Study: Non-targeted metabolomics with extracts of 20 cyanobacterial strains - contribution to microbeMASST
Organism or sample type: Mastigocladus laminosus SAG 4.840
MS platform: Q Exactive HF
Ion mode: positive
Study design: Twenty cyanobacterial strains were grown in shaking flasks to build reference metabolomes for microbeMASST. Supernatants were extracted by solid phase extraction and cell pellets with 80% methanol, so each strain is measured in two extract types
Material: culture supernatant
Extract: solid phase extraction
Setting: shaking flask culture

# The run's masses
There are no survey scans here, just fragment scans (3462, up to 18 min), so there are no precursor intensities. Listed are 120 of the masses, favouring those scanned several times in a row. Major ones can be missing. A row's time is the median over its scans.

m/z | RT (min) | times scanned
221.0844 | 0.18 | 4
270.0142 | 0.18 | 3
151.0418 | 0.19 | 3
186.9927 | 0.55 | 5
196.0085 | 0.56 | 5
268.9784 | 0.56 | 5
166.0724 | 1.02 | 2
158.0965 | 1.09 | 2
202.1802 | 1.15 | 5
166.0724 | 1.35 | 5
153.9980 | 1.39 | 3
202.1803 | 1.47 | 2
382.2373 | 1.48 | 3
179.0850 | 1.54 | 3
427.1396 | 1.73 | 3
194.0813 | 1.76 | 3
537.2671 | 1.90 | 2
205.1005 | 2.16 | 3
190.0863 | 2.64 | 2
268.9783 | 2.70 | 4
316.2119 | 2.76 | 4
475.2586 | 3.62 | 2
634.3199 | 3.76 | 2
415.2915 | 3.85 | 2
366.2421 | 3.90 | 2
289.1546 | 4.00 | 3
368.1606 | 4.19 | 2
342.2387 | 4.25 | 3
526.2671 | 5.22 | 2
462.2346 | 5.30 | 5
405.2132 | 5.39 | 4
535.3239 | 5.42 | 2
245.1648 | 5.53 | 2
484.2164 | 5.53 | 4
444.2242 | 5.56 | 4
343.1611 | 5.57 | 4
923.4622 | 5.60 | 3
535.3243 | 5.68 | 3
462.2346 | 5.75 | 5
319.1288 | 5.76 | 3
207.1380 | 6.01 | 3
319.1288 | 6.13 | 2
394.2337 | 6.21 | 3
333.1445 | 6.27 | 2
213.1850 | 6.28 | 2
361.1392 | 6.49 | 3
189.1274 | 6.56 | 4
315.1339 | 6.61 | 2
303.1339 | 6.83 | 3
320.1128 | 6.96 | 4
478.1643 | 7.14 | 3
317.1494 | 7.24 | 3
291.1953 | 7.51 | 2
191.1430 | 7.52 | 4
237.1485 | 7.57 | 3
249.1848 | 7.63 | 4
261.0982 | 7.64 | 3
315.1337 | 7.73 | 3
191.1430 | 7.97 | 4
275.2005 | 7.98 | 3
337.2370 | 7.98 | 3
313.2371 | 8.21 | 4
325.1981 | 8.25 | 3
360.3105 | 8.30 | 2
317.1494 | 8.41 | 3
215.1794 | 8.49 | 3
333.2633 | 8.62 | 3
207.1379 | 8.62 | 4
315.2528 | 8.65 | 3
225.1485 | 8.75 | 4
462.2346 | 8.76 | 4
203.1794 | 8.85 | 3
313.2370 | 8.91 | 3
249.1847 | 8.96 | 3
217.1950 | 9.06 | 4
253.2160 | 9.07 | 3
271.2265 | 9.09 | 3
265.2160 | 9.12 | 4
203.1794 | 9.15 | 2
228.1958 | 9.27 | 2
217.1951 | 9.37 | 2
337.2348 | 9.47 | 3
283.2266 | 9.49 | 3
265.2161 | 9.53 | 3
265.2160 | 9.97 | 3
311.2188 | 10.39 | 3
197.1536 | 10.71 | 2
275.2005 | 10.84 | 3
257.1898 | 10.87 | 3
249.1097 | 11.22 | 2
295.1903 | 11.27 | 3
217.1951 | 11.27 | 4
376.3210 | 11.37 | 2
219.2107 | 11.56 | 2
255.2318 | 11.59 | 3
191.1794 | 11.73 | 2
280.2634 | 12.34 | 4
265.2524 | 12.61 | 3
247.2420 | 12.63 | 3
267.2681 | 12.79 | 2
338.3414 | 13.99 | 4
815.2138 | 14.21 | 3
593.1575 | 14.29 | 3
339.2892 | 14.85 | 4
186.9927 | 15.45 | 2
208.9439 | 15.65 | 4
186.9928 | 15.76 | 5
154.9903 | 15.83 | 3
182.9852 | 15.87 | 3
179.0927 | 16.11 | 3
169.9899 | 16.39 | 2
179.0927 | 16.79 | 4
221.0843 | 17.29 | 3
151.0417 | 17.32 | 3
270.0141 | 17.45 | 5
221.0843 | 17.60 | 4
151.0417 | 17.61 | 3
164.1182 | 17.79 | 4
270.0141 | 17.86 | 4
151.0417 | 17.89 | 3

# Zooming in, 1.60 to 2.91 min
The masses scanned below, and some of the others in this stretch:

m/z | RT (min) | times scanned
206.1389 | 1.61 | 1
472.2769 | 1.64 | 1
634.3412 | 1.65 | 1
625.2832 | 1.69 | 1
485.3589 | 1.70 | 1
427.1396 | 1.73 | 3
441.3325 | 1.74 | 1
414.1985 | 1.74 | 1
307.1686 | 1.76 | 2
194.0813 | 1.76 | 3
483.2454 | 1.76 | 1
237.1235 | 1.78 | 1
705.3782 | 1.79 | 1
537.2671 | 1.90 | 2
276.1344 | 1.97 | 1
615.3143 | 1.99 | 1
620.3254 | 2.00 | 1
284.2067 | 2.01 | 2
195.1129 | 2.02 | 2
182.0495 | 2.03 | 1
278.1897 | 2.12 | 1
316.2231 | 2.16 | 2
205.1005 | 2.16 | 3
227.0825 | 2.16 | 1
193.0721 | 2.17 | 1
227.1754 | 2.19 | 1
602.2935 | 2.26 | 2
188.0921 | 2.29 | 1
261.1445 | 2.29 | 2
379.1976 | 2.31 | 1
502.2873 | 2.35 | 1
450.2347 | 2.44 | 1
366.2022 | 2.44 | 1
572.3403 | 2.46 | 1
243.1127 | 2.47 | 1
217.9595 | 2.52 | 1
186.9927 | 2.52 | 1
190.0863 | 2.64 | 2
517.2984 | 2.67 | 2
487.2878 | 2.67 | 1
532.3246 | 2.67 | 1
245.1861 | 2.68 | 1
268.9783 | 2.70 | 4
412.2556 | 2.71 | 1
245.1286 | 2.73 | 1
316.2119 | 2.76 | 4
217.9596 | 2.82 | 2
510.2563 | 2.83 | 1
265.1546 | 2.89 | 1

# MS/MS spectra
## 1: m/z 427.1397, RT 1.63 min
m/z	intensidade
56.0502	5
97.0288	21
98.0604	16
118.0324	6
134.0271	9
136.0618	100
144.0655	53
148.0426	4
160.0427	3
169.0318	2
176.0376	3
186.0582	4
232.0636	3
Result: Likely formula C16H22N6O6S ([M+H]+, ion C16H23N6O6S+). (p = 0.97). Likely class: 5'-deoxyribonucleosides.
Peak formulas, by exact mass:
  144.0655: C6H10NO3+
  134.0271: C4H8NO2S+
  118.0324: C4H8NOS+
  98.0604: C5H8NO+
  97.0288: C5H5O2+
  56.0502: C3H6N+
Possible structures for C16H22N6O6S [M+H]+ (probability):
  CC(=O)NC(CCSCC1OC(n2cnc3c(N)ncnc32)C(O)C1O)C(=O)O (in silico) (21%)
  something else (79%)

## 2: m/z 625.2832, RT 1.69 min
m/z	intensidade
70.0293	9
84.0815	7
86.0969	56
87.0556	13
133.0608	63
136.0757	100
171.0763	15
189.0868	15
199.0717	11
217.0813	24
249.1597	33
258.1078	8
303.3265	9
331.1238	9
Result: Small ions: 136.0757 C8H10NO+, 87.0556 C3H7N2O+, 86.0969 C5H12N+, 84.0815 C5H10N+, 70.0293 C3H4NO+.

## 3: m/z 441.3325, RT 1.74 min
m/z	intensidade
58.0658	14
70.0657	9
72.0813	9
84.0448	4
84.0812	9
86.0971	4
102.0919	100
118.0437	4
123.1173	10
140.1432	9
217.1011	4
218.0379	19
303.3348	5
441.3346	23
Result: Likely formula C24H44N2O5 ([M+H]+, ion C24H45N2O5+). (p = 0.88).
Peak formulas, by exact mass:
  441.3346: precursor
  140.1432: C9H18N+
  123.1173: C9H15+
  102.0919: C5H12NO+
  86.0971: C5H12N+
  84.0812: C5H10N+
  84.0448: C4H6NO+
  72.0813: C4H10N+
  70.0657: C4H8N+
  58.0658: C3H8N+

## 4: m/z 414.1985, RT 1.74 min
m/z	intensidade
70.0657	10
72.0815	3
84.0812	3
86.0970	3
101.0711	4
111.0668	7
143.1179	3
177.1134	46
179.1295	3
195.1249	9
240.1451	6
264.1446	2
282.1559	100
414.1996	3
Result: Ion formula probably C17H28N5O7+. This spectrum alone may not be enough to confirm it. (p = 0.61).
Peak formulas, by exact mass:
  414.1996: precursor
  195.1249: C9H15N4O+
  111.0668: C4H7N4+
  70.0657: C4H8N+

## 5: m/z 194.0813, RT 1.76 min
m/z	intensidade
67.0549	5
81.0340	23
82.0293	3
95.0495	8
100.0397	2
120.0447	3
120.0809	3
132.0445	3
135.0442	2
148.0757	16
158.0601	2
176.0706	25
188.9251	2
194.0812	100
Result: Composition C10H12NO3+; not identified further. (p = 0.98).
Peak formulas, by exact mass:
  194.0812: precursor
  176.0706: C10H10NO2+ loss of H2O
  158.0601: C10H8NO+ loss of 2 H2O
  148.0757: C9H10NO+ loss of CH2O2
  135.0442: C8H7O2+ loss of C2H5NO
  132.0445: C8H6NO+ loss of C2H6O2
  120.0809: C8H10N+ loss of C2H2O3
  120.0447: C7H6NO+ loss of C3H6O2
  100.0397: C4H6NO2+ loss of C6H6O
  95.0495: C6H7O+ loss of C4H5NO2
  82.0293: C4H4NO+
  81.0340: C5H5O+
  67.0549: C5H7+

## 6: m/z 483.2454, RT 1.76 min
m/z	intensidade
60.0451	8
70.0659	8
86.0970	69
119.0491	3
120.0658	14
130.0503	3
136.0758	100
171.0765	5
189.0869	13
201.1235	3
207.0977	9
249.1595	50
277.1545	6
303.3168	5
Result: Likely formula C22H34N4O8 ([M+H]+, ion C22H35N4O8+). (p = 0.99). Likely class: Polypeptides.
Peak formulas, by exact mass:
  277.1545: C15H21N2O3+
  249.1595: C14H21N2O2+
  207.0977: C7H15N2O5+
  189.0869: C7H13N2O4+
  171.0765: C7H11N2O3+
  136.0758: C8H10NO+
  120.0658: C4H10NO3+
  86.0970: C5H12N+
  70.0659: C4H8N+
  60.0451: C2H6NO+

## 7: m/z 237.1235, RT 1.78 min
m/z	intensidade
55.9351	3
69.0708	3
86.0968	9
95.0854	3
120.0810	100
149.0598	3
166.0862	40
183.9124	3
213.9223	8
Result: Likely formula C12H16N2O3 ([M+H]+, ion C12H17N2O3+). (p = 0.98). Likely class: Carboxylic acids and derivatives.
Peak formulas, by exact mass:
  166.0862: C9H12NO2+ loss of C3H5NO
  120.0810: C8H10N+
  86.0968: C5H12N+
Possible structures for C12H16N2O3 [M+H]+ (probability):
  Ala-phe, CC(N)C(=O)NC(Cc1ccccc1)C(=O)O (30%)
  something else (70%)

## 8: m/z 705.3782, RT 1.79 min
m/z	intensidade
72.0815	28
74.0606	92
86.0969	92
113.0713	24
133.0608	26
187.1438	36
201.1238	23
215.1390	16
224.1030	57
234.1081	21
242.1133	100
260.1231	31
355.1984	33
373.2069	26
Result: Small ions: 113.0713 C5H9N2O+, 86.0969 C5H12N+, 74.0606 C3H8NO+.

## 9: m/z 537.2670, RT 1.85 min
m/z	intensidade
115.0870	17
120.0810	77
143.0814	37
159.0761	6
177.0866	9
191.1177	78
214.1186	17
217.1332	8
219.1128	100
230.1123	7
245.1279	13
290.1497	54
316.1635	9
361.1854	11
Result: Small ions: 143.0814 C6H11N2O2+, 120.0810 C8H10N+, 115.0870 C5H11N2O+.

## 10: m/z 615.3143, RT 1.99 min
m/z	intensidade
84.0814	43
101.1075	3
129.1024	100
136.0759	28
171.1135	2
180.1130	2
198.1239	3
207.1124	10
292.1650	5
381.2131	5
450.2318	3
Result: Small ions: 136.0759 C8H10NO+, 129.1024 C6H13N2O+, 84.0814 C5H10N+.

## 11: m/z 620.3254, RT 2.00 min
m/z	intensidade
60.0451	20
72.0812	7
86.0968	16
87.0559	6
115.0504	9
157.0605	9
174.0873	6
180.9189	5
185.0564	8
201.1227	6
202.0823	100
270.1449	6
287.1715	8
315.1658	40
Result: Small ions: 174.0873 C6H12N3O3+, 115.0504 C4H7N2O2+, 87.0559 C3H7N2O+, 86.0968 C5H12N+, 72.0812 C4H10N+.

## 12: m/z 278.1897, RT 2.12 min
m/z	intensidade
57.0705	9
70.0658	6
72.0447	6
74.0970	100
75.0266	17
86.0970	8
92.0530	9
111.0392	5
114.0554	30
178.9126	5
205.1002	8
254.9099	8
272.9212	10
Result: Small ions: 86.0970 C5H12N+, 74.0970 C4H12N+, 72.0447 C3H6NO+, 70.0658 C4H8N+, 57.0705 C4H9+.

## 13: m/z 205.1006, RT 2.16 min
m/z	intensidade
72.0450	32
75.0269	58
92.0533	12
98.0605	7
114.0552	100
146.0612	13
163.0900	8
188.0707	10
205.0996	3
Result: Likely formula C8H16N2O2S ([M+H]+, ion C8H17N2O2S+). (p = 0.99). Likely class: Carboxylic acids and derivatives.
Peak formulas, by exact mass:
  205.0996: precursor
  163.0900: C6H15N2OS+ loss of C2H2O
  114.0552: C5H8NO2+ loss of C3H9NS
  98.0605: C5H8NO+
  92.0533: C3H10NS+
  75.0269: C3H7S+
  72.0450: C3H6NO+
Possible structures for C8H16N2O2S [M+H]+ (probability):
  CSCCNC(=O)CCNC(C)=O (in silico) (22%)
  something else (78%)

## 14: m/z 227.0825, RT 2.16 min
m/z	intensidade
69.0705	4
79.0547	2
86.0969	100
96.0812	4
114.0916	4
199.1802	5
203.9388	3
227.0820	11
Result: Elutes with scan 13, and the two masses fit one molecule, C8H16N2O2S, as [M+H]+ there and [M+Na]+ here. The ion is then C8H16N2NaO2S+.
Peak formulas, by exact mass:
  227.0820: precursor
  114.0916: C6H12NO+
  96.0812: C6H10N+
  86.0969: C5H12N+
  69.0705: C5H9+

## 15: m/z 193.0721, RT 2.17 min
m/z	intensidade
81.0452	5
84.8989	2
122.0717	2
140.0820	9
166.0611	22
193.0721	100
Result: Composition C8H9N4O2+; not identified further. (p = 0.96).
Peak formulas, by exact mass:
  193.0721: precursor
  166.0611: C7H8N3O2+ loss of HCN
  122.0717: C6H8N3+ loss of C2HNO2
  81.0452: C4H5N2+
Possible structures for C8H8N4O2 [M+H]+ (probability):
  6,7-dimethyl-1H-pteridine-2,4-dione, Cc1nc2[nH]c(=O)[nH]c(=O)c2nc1C (23%)
  7,8-dimethylpteridine-2,4-dione, Cc1cnc2c(=O)[nH]c(=O)nc-2n1C (16%)
  1,6-dimethylpteridine-2,4-dione, Cc1cnc2c(n1)c(=O)[nH]c(=O)n2C (3%)
  Cc1cn(C)c2nc(=O)[nH]c(=O)c-2n1 (in silico) (3%)
  something else (55%)

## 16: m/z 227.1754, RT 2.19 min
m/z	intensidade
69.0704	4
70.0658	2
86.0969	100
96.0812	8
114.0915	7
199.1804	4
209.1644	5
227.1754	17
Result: Composition C12H23N2O2+; not identified further. (p = 0.99). Likely class: Carboxylic acids and derivatives.
Peak formulas, by exact mass:
  227.1754: precursor
  209.1644: C12H21N2O+ loss of H2O
  199.1804: C11H23N2O+ loss of CO
  114.0915: C6H12NO+
  96.0812: C6H10N+
  86.0969: C5H12N+
  69.0704: C5H9+

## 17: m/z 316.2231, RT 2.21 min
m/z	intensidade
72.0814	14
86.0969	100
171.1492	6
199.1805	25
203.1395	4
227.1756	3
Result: Likely formula C15H29N3O4 ([M+H]+, ion C15H30N3O4+). (p = 0.96).
Peak formulas, by exact mass:
  199.1805: C11H23N2O+
  171.1492: C9H19N2O+
  86.0969: C5H12N+
  72.0814: C4H10N+

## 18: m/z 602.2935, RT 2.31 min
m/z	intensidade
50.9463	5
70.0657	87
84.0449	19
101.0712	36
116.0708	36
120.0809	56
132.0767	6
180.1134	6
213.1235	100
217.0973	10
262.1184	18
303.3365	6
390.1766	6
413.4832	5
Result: Small ions: 120.0809 C8H10N+, 116.0708 C5H10NO2+, 101.0712 C4H9N2O+, 84.0449 C4H6NO+, 70.0657 C4H8N+.

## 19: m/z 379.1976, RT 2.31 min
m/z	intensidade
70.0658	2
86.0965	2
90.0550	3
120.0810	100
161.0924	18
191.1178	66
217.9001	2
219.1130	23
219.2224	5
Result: Likely formula C18H26N4O5 ([M+H]+, ion C18H27N4O5+). (p = 0.81).
Peak formulas, by exact mass:
  219.1130: C12H15N2O2+
  191.1178: C11H15N2O+
  161.0924: C6H13N2O3+
  120.0810: C8H10N+
Possible structures for C18H26N4O5 [M+H]+ (probability):
  CC(N)C(=O)NC(Cc1ccccc1)C(=O)NC(C)C(=O)NC(C)C(=O)O (in silico) (7%)
  CC(NC(=O)C(C)NC(=O)C(C)NC(=O)C(N)Cc1ccccc1)C(=O)O (in silico) (6%)
  something else (87%)

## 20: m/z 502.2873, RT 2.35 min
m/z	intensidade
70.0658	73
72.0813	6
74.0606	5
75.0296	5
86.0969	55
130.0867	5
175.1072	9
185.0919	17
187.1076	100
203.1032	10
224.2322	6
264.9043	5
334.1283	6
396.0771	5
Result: Small ions: 130.0867 C6H12NO2+, 86.0969 C5H12N+, 72.0813 C4H10N+, 70.0658 C4H8N+.

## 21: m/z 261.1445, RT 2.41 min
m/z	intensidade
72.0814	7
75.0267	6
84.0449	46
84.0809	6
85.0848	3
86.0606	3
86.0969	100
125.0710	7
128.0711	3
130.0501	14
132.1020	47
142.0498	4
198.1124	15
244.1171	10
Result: C11H20N2O5, seen as [M+H]+. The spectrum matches gamma-Glutamylleucine, CC(C)CC(NC(=O)CCC(N)C(=O)O)C(=O)O (MSI level 2). Isomers are not excluded. (Organic acids and derivatives / Carboxylic acids and derivatives).
Peak formulas, by exact mass:
  198.1124: C10H16NO3+ loss of CH5NO2
  142.0498: C6H8NO3+
  132.1020: C6H14NO2+
  130.0501: C5H8NO3+
  86.0969: C5H12N+
  86.0606: C4H8NO+
  84.0449: C4H6NO+

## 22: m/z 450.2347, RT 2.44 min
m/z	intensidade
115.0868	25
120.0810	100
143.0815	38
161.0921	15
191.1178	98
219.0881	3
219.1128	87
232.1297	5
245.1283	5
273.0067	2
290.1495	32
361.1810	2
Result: Likely formula C21H31N5O6 ([M+H]+, ion C21H32N5O6+). (p = 0.75).
Peak formulas, by exact mass:
  245.1283: C14H17N2O2+
  232.1297: C9H18N3O4+
  219.1128: C12H15N2O2+
  191.1178: C11H15N2O+
  161.0921: C6H13N2O3+
  143.0815: C6H11N2O2+
  120.0810: C8H10N+
  115.0868: C5H11N2O+
Possible structures for C21H31N5O6 [M+H]+ (probability):
  CC(N)C(=O)NC(C)C(=O)NC(Cc1ccccc1)C(=O)NC(C)C(=O)NC(C)C(=O)O (10%)
  CC(N)C(=O)NC(C)C(=O)NC(C)C(=O)NC(C)C(=O)NC(Cc1ccccc1)C(=O)O (6%)
  something else (84%)

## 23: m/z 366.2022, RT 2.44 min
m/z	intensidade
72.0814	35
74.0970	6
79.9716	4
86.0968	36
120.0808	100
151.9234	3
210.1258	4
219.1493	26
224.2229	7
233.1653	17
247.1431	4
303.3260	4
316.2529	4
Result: Likely formula C18H27N3O5 ([M+H]+, ion C18H28N3O5+). (p = 0.95). Likely class: Polypeptides.
Peak formulas, by exact mass:
  233.1653: C14H21N2O+
  219.1493: C13H19N2O+
  120.0808: C8H10N+
  86.0968: C5H12N+
  74.0970: C4H12N+
  72.0814: C4H10N+

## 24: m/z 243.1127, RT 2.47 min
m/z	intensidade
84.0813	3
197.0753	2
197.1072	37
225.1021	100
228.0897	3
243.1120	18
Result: Likely formula C14H14N2O2 ([M+H]+, ion C14H15N2O2+). (p = 0.96).
Peak formulas, by exact mass:
  243.1120: precursor
  225.1021: C14H13N2O+ loss of H2O
  197.1072: C13H13N2+ loss of CH2O2

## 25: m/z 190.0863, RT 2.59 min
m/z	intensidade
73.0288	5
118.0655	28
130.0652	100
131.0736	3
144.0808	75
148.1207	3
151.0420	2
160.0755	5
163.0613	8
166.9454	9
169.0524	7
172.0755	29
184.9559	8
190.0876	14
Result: Likely formula C11H11NO2 ([M+H]+, ion C11H12NO2+). (p = 0.89). Likely class: Indoles and derivatives.
Peak formulas, by exact mass:
  190.0876: precursor
  172.0755: C11H10NO+ loss of H2O
  160.0755: C10H10NO+ loss of CH2O
  144.0808: C10H10N+ loss of CH2O2
  130.0652: C9H8N+ loss of C2H4O2
  118.0655: C8H8N+ loss of C3H4O2
  73.0288: C3H5O2+
Possible structures for C11H11NO2 [M+H]+ (probability):
  2-hydroxy-3-(1H-indol-3-yl)propanal, O=CC(O)Cc1c[nH]c2ccccc12 (25%)
  2-hydroxy-3-(1H-indol-2-yl)propanal, O=CC(O)Cc1cc2ccccc2[nH]1 (5%)
  something else (70%)

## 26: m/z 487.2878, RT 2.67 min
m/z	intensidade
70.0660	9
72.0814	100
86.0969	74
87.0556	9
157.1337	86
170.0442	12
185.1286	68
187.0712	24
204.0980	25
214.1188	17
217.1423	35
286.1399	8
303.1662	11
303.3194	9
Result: Likely formula C21H38N6O7 ([M+H]+, ion C21H39N6O7+). (p = 0.83).
Peak formulas, by exact mass:
  303.1662: C12H23N4O5+
  286.1399: C12H20N3O5+
  214.1188: C9H16N3O3+
  204.0980: C7H14N3O4+
  187.0712: C7H11N2O4+
  185.1286: C9H17N2O2+
  157.1337: C8H17N2O+
  87.0556: C3H7N2O+
  86.0969: C5H12N+
  72.0814: C4H10N+
  70.0660: C4H8N+

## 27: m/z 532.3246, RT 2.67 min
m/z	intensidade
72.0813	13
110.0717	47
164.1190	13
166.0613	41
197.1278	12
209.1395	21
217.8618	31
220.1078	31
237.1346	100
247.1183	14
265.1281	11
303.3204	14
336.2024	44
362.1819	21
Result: Small ions: 164.1190 C9H14N3+, 110.0717 C5H8N3+, 72.0813 C4H10N+.

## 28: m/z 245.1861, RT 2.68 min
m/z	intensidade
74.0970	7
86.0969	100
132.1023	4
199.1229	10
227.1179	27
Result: Tentatively Leucylleucine, CC(C)CC(N)C(=O)NC(CC(C)C)C(=O)O or a related isomer (C12H24N2O3, [M+H]+). (p = 0.66). Likely class: Carboxylic acids and derivatives.
Peak formulas, by exact mass:
  132.1023: C6H14NO2+
  86.0969: C5H12N+
  74.0970: C4H12N+
Possible structures for C12H24N2O3 [M+H]+ (probability):
  Leucylleucine, CC(C)CC(N)C(=O)NC(CC(C)C)C(=O)O (33%)
  H-Leu-Ile-OH, CCC(C)C(NC(=O)C(N)CC(C)C)C(=O)O (9%)
  something else (58%)

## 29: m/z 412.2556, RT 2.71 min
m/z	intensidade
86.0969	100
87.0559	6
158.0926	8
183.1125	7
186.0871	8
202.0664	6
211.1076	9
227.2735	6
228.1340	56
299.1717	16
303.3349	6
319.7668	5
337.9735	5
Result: Ion formula probably C19H34N5O5+. (p = 0.63).
Peak formulas, by exact mass:
  299.1717: C13H23N4O4+
  228.1340: C10H18N3O3+
  211.1076: C10H15N2O3+
  202.0664: C15H8N+
  186.0871: C7H12N3O3+
  183.1125: C9H15N2O2+
  158.0926: C6H12N3O2+
  87.0559: C3H7N2O+
  86.0969: C5H12N+

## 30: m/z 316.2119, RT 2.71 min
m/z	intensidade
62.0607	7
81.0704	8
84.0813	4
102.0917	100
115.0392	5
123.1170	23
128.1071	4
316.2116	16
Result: Likely formula C16H29NO5 ([M+H]+, ion C16H30NO5+). (p = 0.91). Likely class: Fatty Acyls.
Peak formulas, by exact mass:
  316.2116: precursor
  128.1071: C7H14NO+
  123.1170: C9H15+
  115.0392: C5H7O3+
  102.0917: C5H12NO+
  84.0813: C5H10N+
  81.0704: C6H9+
  62.0607: C2H8NO+
Possible structures for C16H29NO5 [M+H]+ (probability):
  COC(=O)CCC(=O)OCCN1C(C)(C)CC(O)CC1(C)C (11%)
  CC1(C)CC(OC(=O)CCCC(=O)O)CC(C)(C)N1CCO (in silico) (3%)
  COC(=O)CCC(=O)OC1CC(C)(C)N(CCO)C(C)(C)C1 (in silico) (3%)
  something else (83%)

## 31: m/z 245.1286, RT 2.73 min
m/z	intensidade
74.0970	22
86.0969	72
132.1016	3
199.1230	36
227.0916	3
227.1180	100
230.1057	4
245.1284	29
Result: Composition C14H17N2O2+; not identified further. (p = 1.00).
Peak formulas, by exact mass:
  245.1284: precursor
  227.1180: C14H15N2O+ loss of H2O
  199.1230: C13H15N2+ loss of CH2O2
  86.0969: C5H12N+
  74.0970: C4H12N+

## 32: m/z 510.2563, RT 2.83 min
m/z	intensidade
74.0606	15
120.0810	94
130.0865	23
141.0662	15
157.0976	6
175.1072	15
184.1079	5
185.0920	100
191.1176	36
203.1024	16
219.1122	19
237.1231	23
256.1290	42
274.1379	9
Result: Small ions: 157.0976 C7H13N2O2+, 141.0662 C6H9N2O2+, 130.0865 C6H12NO2+, 120.0810 C8H10N+, 74.0606 C3H8NO+.

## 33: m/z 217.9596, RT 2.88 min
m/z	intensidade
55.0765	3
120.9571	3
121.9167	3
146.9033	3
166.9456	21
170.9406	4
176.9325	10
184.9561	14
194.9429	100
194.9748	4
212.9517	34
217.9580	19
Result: Reads as inorganic or metal-containing ion. (p = 0.80)

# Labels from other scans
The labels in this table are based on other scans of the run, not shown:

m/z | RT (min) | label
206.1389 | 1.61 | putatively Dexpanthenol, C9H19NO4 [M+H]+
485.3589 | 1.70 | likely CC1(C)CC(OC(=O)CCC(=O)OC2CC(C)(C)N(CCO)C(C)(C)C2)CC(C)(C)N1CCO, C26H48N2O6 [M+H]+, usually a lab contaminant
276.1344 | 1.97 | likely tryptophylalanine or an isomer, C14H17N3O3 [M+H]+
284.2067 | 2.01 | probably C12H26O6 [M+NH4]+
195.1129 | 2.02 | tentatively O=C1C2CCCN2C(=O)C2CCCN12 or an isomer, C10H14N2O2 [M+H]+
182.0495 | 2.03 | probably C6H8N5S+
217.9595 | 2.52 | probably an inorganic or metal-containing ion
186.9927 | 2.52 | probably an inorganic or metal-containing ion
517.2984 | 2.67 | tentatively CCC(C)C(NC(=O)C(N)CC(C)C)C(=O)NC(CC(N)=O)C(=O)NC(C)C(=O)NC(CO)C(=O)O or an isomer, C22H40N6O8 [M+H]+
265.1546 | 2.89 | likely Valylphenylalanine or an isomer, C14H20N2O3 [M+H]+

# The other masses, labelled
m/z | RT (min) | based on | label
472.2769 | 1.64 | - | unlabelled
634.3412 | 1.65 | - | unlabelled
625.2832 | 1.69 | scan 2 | unlabelled
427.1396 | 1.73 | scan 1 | probably C16H22N6O6S [M+H]+
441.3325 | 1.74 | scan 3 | probably C24H44N2O5 [M+H]+
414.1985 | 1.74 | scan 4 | tentatively C17H28N5O7+
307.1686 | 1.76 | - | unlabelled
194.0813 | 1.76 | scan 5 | C10H12NO3+
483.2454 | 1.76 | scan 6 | probably C22H34N4O8 [M+H]+
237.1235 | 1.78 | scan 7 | probably C12H16N2O3 [M+H]+
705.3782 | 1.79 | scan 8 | unlabelled
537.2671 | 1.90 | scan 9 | unlabelled
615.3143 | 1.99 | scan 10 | unlabelled
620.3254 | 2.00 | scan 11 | unlabelled
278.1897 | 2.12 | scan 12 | unlabelled
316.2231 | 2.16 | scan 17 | probably C15H29N3O4 [M+H]+
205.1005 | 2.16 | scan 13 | probably C8H16N2O2S [M+H]+
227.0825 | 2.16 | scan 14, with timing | probably [M+Na]+ of the molecule that gives 205.1005 (C8H16N2O2S)
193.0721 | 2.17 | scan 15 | C8H9N4O2+
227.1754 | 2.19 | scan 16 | C12H23N2O2+
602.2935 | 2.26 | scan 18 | unlabelled
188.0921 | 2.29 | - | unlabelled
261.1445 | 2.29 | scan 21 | putatively gamma-Glutamylleucine or an isomer, C11H20N2O5 [M+H]+
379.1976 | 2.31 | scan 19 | probably C18H26N4O5 [M+H]+
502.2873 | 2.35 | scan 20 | unlabelled
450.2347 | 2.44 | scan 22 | probably C21H31N5O6 [M+H]+
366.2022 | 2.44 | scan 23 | probably C18H27N3O5 [M+H]+
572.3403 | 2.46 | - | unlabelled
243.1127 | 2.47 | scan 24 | probably C14H14N2O2 [M+H]+
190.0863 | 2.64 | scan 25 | probably C11H11NO2 [M+H]+
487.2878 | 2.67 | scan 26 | probably C21H38N6O7 [M+H]+
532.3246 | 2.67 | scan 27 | unlabelled
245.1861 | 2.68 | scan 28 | tentatively Leucylleucine or an isomer, C12H24N2O3 [M+H]+
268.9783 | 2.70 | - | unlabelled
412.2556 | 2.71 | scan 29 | tentatively C19H34N5O5+
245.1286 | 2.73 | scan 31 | C14H17N2O2+
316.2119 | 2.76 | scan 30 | probably C16H29NO5 [M+H]+
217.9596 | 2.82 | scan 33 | probably an inorganic or metal-containing ion
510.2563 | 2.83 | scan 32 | unlabelled

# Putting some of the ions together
- At 2.16 min, 2 masses probably come from one molecule, C8H16N2O2S: 205.1005 [M+H]+ and 227.0825 [M+Na]+.